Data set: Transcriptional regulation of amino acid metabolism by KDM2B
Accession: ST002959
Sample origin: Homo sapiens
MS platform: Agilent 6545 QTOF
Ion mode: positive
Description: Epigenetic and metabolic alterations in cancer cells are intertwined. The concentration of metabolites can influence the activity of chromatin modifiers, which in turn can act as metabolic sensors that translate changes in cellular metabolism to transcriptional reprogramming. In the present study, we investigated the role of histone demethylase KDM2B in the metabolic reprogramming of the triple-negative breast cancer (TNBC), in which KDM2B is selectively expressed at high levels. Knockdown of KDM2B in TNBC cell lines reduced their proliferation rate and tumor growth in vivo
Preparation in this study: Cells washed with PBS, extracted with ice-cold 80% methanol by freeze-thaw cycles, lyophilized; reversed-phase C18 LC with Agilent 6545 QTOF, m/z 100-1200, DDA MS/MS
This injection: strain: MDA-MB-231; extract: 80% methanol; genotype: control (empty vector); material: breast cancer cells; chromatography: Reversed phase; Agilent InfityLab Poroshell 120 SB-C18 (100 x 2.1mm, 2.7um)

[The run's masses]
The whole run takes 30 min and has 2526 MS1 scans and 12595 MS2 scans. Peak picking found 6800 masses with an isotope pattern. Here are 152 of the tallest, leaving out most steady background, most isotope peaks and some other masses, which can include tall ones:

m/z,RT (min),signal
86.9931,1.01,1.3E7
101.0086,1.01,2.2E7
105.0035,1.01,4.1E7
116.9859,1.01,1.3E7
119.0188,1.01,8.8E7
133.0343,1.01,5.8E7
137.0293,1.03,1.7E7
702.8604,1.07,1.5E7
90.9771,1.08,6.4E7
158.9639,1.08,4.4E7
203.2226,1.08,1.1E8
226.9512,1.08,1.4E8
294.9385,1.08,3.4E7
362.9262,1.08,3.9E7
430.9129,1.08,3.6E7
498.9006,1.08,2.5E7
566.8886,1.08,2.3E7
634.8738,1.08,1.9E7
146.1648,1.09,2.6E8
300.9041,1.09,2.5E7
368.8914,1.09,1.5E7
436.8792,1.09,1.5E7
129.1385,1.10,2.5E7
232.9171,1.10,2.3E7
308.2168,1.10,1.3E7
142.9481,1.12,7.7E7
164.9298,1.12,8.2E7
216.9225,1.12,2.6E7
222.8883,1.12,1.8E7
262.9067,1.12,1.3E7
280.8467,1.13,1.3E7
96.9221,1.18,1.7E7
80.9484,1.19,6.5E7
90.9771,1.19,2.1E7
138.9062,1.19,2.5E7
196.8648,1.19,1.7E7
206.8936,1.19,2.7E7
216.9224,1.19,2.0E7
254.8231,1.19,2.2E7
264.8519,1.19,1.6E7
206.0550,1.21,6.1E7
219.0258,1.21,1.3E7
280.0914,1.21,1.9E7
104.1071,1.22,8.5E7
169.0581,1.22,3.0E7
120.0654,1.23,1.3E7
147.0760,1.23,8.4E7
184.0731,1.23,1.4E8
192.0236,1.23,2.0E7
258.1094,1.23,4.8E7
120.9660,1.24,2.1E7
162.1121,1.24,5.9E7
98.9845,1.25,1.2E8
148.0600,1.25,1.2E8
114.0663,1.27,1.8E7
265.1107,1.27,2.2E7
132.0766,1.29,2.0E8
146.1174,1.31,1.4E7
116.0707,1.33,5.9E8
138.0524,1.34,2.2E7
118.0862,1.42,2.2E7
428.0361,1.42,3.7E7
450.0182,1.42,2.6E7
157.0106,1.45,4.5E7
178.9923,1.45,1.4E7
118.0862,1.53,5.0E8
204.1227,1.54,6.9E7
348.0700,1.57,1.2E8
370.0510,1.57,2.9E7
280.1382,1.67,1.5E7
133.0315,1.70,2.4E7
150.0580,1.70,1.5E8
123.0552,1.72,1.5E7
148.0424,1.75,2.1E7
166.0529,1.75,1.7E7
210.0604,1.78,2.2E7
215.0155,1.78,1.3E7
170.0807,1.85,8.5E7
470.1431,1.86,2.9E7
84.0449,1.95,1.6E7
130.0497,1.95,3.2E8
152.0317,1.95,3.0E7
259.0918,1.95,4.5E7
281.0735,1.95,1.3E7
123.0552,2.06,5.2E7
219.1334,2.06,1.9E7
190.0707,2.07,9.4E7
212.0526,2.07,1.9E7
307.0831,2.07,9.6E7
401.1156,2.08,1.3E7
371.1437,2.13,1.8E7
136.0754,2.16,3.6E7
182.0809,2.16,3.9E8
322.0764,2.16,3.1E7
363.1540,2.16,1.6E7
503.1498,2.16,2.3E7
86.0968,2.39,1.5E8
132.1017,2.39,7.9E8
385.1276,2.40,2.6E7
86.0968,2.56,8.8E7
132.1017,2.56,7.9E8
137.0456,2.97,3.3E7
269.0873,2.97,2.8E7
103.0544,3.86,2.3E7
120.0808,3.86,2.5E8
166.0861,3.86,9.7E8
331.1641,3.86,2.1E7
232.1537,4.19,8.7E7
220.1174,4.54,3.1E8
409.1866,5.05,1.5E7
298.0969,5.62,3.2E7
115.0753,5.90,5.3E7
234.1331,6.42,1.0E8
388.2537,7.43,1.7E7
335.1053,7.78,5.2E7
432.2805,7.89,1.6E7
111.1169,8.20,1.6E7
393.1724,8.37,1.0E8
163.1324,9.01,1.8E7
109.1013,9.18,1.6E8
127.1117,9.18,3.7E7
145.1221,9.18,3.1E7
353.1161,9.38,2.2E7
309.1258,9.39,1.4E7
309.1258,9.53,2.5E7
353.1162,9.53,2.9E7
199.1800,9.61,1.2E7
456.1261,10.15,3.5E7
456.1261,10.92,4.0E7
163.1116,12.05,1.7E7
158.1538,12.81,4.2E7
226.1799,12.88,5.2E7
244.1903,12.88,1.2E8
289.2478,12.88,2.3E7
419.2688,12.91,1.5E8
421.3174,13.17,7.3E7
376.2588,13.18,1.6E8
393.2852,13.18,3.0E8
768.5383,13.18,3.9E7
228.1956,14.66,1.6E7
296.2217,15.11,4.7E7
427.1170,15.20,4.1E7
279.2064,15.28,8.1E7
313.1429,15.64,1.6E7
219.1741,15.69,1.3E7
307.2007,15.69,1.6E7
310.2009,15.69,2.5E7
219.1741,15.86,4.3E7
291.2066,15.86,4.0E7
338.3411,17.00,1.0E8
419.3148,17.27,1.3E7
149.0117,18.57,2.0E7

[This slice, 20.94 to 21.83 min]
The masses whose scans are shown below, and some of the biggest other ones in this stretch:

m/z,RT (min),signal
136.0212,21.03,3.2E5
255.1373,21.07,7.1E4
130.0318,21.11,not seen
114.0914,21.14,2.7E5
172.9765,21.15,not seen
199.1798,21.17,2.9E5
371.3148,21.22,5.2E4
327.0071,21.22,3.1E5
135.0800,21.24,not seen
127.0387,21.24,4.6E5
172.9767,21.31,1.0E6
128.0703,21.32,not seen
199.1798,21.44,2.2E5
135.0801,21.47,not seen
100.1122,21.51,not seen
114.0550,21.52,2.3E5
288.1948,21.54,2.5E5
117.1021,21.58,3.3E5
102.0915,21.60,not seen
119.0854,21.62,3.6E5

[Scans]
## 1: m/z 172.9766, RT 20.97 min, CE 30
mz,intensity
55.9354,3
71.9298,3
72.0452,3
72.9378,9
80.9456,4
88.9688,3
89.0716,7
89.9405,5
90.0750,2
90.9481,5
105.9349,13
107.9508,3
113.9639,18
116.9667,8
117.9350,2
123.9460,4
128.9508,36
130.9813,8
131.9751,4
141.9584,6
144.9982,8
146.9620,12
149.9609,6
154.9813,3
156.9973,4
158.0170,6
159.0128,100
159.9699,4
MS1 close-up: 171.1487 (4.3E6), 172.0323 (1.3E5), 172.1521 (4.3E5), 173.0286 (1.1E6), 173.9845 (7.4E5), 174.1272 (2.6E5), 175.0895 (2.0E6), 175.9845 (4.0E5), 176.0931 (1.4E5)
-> Reads as inorganic or metal-containing ion.

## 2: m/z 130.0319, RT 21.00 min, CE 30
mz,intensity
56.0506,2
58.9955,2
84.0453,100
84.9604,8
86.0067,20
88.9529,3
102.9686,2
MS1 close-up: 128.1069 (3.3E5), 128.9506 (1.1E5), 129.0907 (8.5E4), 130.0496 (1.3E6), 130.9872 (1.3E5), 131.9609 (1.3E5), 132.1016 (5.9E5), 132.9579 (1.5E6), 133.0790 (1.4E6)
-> Composition C5H8NOS+; not identified further. May be an in-source fragment.
Peaks:
84.0453 C4H6NO+ (CH2S lost)
86.0067 C3H4NS+ (C2H4O lost)

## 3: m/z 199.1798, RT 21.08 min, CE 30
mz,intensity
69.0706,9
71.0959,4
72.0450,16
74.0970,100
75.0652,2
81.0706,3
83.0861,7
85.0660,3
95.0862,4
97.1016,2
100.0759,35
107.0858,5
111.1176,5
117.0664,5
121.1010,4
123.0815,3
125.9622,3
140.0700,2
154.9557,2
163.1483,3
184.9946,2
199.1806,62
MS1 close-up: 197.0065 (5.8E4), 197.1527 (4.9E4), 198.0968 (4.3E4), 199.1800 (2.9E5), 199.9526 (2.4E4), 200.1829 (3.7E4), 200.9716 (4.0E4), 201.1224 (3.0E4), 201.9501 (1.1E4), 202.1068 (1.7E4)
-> Likely formula C11H22N2O ([M+H]+, ion C11H23N2O+). Likely class: Organic carbonic acids and derivatives.
Ranked candidates for C11H22N2O [M+H]+:
3-cyclohexyl-1,1-diethylurea, CCN(CC)C(=O)NC1CCCCC1 0.26
other 0.74
Peaks:
69.0706 C5H9+ (C6H14N2O lost)
72.0450 C3H6NO+ (C8H17N lost)
74.0970 C4H12N+ (C7H11NO lost)
83.0861 C6H11+ (C5H12N2O lost)
100.0759 C5H10NO+ (C6H13N lost)
107.0858 C8H11+
111.1176 C8H15+ (C3H8N2O lost)
199.1806 C11H23N2O+ precursor

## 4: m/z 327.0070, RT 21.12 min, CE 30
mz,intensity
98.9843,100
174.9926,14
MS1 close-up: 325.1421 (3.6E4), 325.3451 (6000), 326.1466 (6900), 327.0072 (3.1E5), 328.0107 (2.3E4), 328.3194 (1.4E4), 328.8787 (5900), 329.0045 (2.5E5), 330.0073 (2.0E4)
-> Best ion formula, uncertain: C9H19Cl3O4P+. Likely class: Organic phosphoric acids and derivatives.

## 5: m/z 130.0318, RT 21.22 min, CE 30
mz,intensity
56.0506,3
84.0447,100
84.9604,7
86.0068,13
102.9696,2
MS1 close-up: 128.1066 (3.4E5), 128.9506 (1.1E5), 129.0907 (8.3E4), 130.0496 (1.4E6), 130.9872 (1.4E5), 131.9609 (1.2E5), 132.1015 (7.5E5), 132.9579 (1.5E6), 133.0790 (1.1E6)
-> Composition C5H8NOS+; not identified further.
Peaks:
84.0447 C4H6NO+ (CH2S lost)
86.0068 C3H4NS+ (C2H4O lost)

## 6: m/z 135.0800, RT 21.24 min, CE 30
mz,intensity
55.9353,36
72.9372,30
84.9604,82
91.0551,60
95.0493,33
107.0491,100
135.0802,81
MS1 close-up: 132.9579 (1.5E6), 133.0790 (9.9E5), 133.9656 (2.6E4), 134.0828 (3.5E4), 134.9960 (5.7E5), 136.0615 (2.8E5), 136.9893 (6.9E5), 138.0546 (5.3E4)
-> Composition C9H11O+; not identified further.
Peaks:
91.0551 C7H7+ (C2H4O lost)
95.0493 C6H7O+ (C3H4 lost)
107.0491 C7H7O+ (C2H4 lost)
135.0802 C9H11O+ precursor

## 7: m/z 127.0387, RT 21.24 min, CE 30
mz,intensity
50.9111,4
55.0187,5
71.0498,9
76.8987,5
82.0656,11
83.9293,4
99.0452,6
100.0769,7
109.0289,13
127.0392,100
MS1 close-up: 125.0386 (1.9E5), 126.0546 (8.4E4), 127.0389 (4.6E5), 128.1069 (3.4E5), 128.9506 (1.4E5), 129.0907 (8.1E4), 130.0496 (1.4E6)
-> Composition C6H7O3+; not identified further. Likely class: Pyrans.
Peaks:
55.0187 C3H3O+ (C3H4O2 lost)
71.0498 C4H7O+ (C2O2 lost)
99.0452 C5H7O2+ (CO lost)
109.0289 C6H5O2+ (H2O lost)
127.0392 C6H7O3+ precursor

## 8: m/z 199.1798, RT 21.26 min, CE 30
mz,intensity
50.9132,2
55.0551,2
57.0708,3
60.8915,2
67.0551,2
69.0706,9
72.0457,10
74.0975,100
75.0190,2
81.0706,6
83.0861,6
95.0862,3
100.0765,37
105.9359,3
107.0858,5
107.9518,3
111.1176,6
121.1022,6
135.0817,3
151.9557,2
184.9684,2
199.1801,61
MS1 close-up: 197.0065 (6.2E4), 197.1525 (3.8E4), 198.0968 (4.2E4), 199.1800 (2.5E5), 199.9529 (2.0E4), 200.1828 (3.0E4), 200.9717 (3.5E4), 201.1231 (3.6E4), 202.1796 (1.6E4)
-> Likely formula C11H22N2O ([M+H]+, ion C11H23N2O+). Likely class: Organic carbonic acids and derivatives.
Ranked candidates for C11H22N2O [M+H]+:
3-cyclohexyl-1,1-diethylurea, CCN(CC)C(=O)NC1CCCCC1 0.20
other 0.80
Peaks:
69.0706 C5H9+ (C6H14N2O lost)
74.0975 C4H12N+ (C7H11NO lost)
81.0706 C6H9+ (C5H14N2O lost)
83.0861 C6H11+ (C5H12N2O lost)
100.0765 C5H10NO+ (C6H13N lost)
107.0858 C8H11+
111.1176 C8H15+ (C3H8N2O lost)
121.1022 C9H13+
199.1801 C11H23N2O+ precursor

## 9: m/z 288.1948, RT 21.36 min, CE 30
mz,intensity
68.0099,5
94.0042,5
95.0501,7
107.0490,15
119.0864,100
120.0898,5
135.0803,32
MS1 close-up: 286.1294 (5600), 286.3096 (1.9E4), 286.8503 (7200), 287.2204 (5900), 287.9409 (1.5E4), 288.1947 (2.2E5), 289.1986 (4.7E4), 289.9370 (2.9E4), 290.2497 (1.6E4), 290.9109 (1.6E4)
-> Likely formula C18H22O2 ([M+NH4]+, ion C18H26NO2+). Likely class: Benzene and substituted derivatives.
Ranked candidates for C18H22O2 [M+NH4]+:
Dicumyl peroxide, CC(C)(OOC(C)(C)c1ccccc1)c1ccccc1 0.10
other 0.90
Peaks:
95.0501 C6H7O+ (C12H19NO lost)
107.0490 C7H7O+ (C11H19NO lost)
119.0864 C9H11+ (C9H15NO2 lost)
135.0803 C9H11O+ (C9H15NO lost)

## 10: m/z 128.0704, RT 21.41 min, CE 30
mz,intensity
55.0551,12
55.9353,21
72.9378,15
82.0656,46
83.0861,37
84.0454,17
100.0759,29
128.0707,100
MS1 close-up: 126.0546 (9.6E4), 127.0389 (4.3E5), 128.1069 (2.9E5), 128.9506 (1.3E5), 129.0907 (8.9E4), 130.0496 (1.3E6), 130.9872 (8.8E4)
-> Composition C6H10NO2+; not identified further. Likely class: Carboxylic acids and derivatives.
Ranked candidates for C6H11NO3 [M+H-H2O]+:
CN1CC(O)CC1C(=O)O 0.05
O=C(O)C1CCC(O)CN1 0.05
other 0.90
Peaks:
55.0551 C4H7+ (C2H3NO2 lost)
82.0656 C5H8N+ (CH2O2 lost)
84.0454 C4H6NO+ (C2H4O lost)
100.0759 C5H10NO+ (CO lost)
128.0707 C6H10NO2+ precursor

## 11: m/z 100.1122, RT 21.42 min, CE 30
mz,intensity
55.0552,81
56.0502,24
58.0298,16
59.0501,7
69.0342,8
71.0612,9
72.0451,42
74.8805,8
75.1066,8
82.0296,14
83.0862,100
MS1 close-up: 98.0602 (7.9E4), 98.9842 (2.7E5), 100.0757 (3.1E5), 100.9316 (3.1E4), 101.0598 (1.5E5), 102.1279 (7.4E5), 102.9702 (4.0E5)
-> Likely formula C6H13N ([M+H]+, ion C6H14N+).
Ranked candidates for C6H13N [M+H]+:
Cyclohexylamine, NC1CCCCC1 0.43
other 0.57
Peaks:
55.0552 C4H7+ (C2H7N lost)
56.0502 C3H6N+ (C3H8 lost)
83.0862 C6H11+ (NH3 lost)

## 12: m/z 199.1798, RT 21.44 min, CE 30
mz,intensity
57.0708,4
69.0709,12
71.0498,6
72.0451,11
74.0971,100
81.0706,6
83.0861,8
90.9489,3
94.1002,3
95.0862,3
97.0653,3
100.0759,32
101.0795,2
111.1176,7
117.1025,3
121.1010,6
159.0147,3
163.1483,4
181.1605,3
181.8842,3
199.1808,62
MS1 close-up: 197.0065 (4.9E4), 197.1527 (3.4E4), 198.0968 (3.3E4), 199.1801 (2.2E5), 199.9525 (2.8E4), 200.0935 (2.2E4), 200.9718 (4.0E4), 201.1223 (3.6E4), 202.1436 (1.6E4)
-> Likely formula C11H22N2O ([M+H]+, ion C11H23N2O+). Likely class: Organic carbonic acids and derivatives.
Ranked candidates for C11H22N2O [M+H]+:
3-cyclohexyl-1,1-diethylurea, CCN(CC)C(=O)NC1CCCCC1 0.26
other 0.74
Peaks:
57.0708 C4H9+ (C7H14N2O lost)
69.0709 C5H9+ (C6H14N2O lost)
71.0498 C4H7O+ (C7H16N2 lost)
72.0451 C3H6NO+ (C8H17N lost)
74.0971 C4H12N+ (C7H11NO lost)
81.0706 C6H9+ (C5H14N2O lost)
83.0861 C6H11+ (C5H12N2O lost)
100.0759 C5H10NO+ (C6H13N lost)
111.1176 C8H15+ (C3H8N2O lost)
121.1010 C9H13+
199.1808 C11H23N2O+ precursor

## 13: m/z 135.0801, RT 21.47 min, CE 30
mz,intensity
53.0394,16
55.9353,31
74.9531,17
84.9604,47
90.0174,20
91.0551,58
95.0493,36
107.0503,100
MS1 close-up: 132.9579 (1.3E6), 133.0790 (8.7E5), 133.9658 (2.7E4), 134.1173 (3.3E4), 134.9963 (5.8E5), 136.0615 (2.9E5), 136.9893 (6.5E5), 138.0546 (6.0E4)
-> Composition C9H11O+; not identified further.
Peaks:
53.0394 C4H5+ (C5H6O lost)
91.0551 C7H7+ (C2H4O lost)
95.0493 C6H7O+ (C3H4 lost)
107.0503 C7H7O+ (C2H4 lost)

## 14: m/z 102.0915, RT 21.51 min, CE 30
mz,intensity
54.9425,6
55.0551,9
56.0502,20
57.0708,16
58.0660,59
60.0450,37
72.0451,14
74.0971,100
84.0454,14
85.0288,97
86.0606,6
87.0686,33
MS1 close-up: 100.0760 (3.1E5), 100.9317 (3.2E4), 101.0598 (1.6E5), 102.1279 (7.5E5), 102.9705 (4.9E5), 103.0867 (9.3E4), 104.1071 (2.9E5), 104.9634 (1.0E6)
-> Composition C5H12NO+; not identified further.
Peaks:
55.0551 C4H7+ (CH5NO lost)
56.0502 C3H6N+ (C2H6O lost)
57.0708 C4H9+ (CH3NO lost)
58.0660 C3H8N+ (C2H4O lost)
60.0450 C2H6NO+ (C3H6 lost)
72.0451 C3H6NO+ (C2H6 lost)
74.0971 C4H12N+ (CO lost)
86.0606 C4H8NO+ (CH4 lost)

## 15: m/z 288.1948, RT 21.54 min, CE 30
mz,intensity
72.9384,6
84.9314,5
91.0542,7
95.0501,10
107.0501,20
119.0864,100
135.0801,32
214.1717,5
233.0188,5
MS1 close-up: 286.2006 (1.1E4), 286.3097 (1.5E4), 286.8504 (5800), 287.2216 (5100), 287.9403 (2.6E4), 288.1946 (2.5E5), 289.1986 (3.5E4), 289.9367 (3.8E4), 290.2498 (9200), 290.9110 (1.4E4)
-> Likely formula C18H22O2 ([M+NH4]+, ion C18H26NO2+). Likely class: Benzene and substituted derivatives.
Ranked candidates for C18H22O2 [M+NH4]+:
Dicumyl peroxide, CC(C)(OOC(C)(C)c1ccccc1)c1ccccc1 0.10
other 0.90
Peaks:
91.0542 C7H7+ (C11H19NO2 lost)
95.0501 C6H7O+ (C12H19NO lost)
107.0501 C7H7O+ (C11H19NO lost)
119.0864 C9H11+ (C9H15NO2 lost)
135.0801 C9H11O+ (C9H15NO lost)

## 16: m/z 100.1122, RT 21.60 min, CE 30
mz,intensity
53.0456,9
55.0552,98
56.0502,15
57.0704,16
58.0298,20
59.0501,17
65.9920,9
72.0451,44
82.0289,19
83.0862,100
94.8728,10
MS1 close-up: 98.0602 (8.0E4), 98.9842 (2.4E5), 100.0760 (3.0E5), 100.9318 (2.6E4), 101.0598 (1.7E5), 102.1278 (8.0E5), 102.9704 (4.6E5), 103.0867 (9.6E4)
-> Likely formula C6H13N ([M+H]+, ion C6H14N+).
Ranked candidates for C6H13N [M+H]+:
Cyclohexylamine, NC1CCCCC1 0.42
other 0.58
Peaks:
55.0552 C4H7+ (C2H7N lost)
56.0502 C3H6N+ (C3H8 lost)
57.0704 C4H9+ (C2H5N lost)
83.0862 C6H11+ (NH3 lost)

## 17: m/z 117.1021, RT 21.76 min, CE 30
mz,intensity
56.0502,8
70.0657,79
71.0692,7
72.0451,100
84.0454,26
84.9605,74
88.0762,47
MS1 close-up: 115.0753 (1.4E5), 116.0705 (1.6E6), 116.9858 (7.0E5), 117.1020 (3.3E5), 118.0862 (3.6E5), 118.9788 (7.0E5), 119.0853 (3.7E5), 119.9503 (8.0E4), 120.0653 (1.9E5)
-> Likely formula C5H12N2O ([M+H]+, ion C5H13N2O+). The spectrum may be mixed.
Ranked candidates for C5H12N2O [M+H]+:
Tetramethylurea, CN(C)C(=O)N(C)C 0.56
other 0.44
Peaks:
56.0502 C3H6N+ (C2H7NO lost)
70.0657 C4H8N+ (CH5NO lost)
72.0451 C3H6NO+ (C2H7N lost)
88.0762 C4H10NO+ (CH3N lost)

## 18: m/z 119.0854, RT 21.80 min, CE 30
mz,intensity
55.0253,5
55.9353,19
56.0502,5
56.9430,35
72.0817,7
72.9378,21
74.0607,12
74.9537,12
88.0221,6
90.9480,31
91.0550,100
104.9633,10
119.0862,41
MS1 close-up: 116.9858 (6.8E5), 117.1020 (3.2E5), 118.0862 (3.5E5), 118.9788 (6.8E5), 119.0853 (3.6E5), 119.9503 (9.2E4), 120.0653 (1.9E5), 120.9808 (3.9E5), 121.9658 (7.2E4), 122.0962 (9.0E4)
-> Composition C9H11+; not identified further. May be an in-source fragment. The spectrum may be mixed.

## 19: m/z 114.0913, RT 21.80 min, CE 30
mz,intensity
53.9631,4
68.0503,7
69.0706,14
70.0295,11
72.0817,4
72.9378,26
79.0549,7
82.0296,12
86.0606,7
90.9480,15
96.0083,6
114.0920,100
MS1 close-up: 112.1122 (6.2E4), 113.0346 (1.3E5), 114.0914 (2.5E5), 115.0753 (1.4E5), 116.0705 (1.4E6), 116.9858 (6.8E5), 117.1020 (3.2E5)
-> Likely formula C6H11NO ([M+H]+, ion C6H12NO+).

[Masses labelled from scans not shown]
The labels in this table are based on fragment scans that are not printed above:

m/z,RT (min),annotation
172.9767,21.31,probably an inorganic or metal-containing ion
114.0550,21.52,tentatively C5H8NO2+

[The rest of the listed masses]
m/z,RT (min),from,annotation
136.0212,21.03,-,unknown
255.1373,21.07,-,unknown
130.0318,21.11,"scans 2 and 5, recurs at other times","C5H8NOS+ (not in the survey scan, so doubtful) (perhaps background, or a peak's tail)"
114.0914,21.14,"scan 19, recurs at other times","probably C6H11NO [M+H]+ (perhaps background, or a peak's tail)"
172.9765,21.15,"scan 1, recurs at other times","probably an inorganic or metal-containing ion (not in the survey scan, so doubtful) (perhaps background, or a peak's tail)"
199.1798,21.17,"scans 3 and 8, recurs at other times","probably C11H22N2O [M+H]+ (perhaps background, or a peak's tail)"
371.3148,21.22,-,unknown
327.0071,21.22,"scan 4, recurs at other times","tentatively C9H19Cl3O4P+ (perhaps background, or a peak's tail)"
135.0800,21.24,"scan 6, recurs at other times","C9H11O+ (not in the survey scan, so doubtful) (perhaps background, or a peak's tail)"
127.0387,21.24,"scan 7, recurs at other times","C6H7O3+ (perhaps background, or a peak's tail)"
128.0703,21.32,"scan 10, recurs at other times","C6H10NO2+ (not in the survey scan, so doubtful) (perhaps background, or a peak's tail)"
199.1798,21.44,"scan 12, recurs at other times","probably C11H22N2O [M+H]+ (perhaps background, or a peak's tail)"
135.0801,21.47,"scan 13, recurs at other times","C9H11O+ (not in the survey scan, so doubtful) (perhaps background, or a peak's tail)"
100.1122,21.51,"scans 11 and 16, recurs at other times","probably C6H13N [M+H]+ (not in the survey scan, so doubtful) (perhaps background, or a peak's tail)"
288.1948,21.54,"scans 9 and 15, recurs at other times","probably C18H22O2 [M+NH4]+ (perhaps background, or a peak's tail)"
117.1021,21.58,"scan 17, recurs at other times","probably C5H12N2O [M+H]+ (the spectrum may be mixed) (perhaps background, or a peak's tail)"
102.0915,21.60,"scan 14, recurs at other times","C5H12NO+ (not in the survey scan, so doubtful) (perhaps background, or a peak's tail)"
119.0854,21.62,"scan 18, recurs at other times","probably C9H11+ (the spectrum may be mixed) (perhaps background, or a peak's tail)"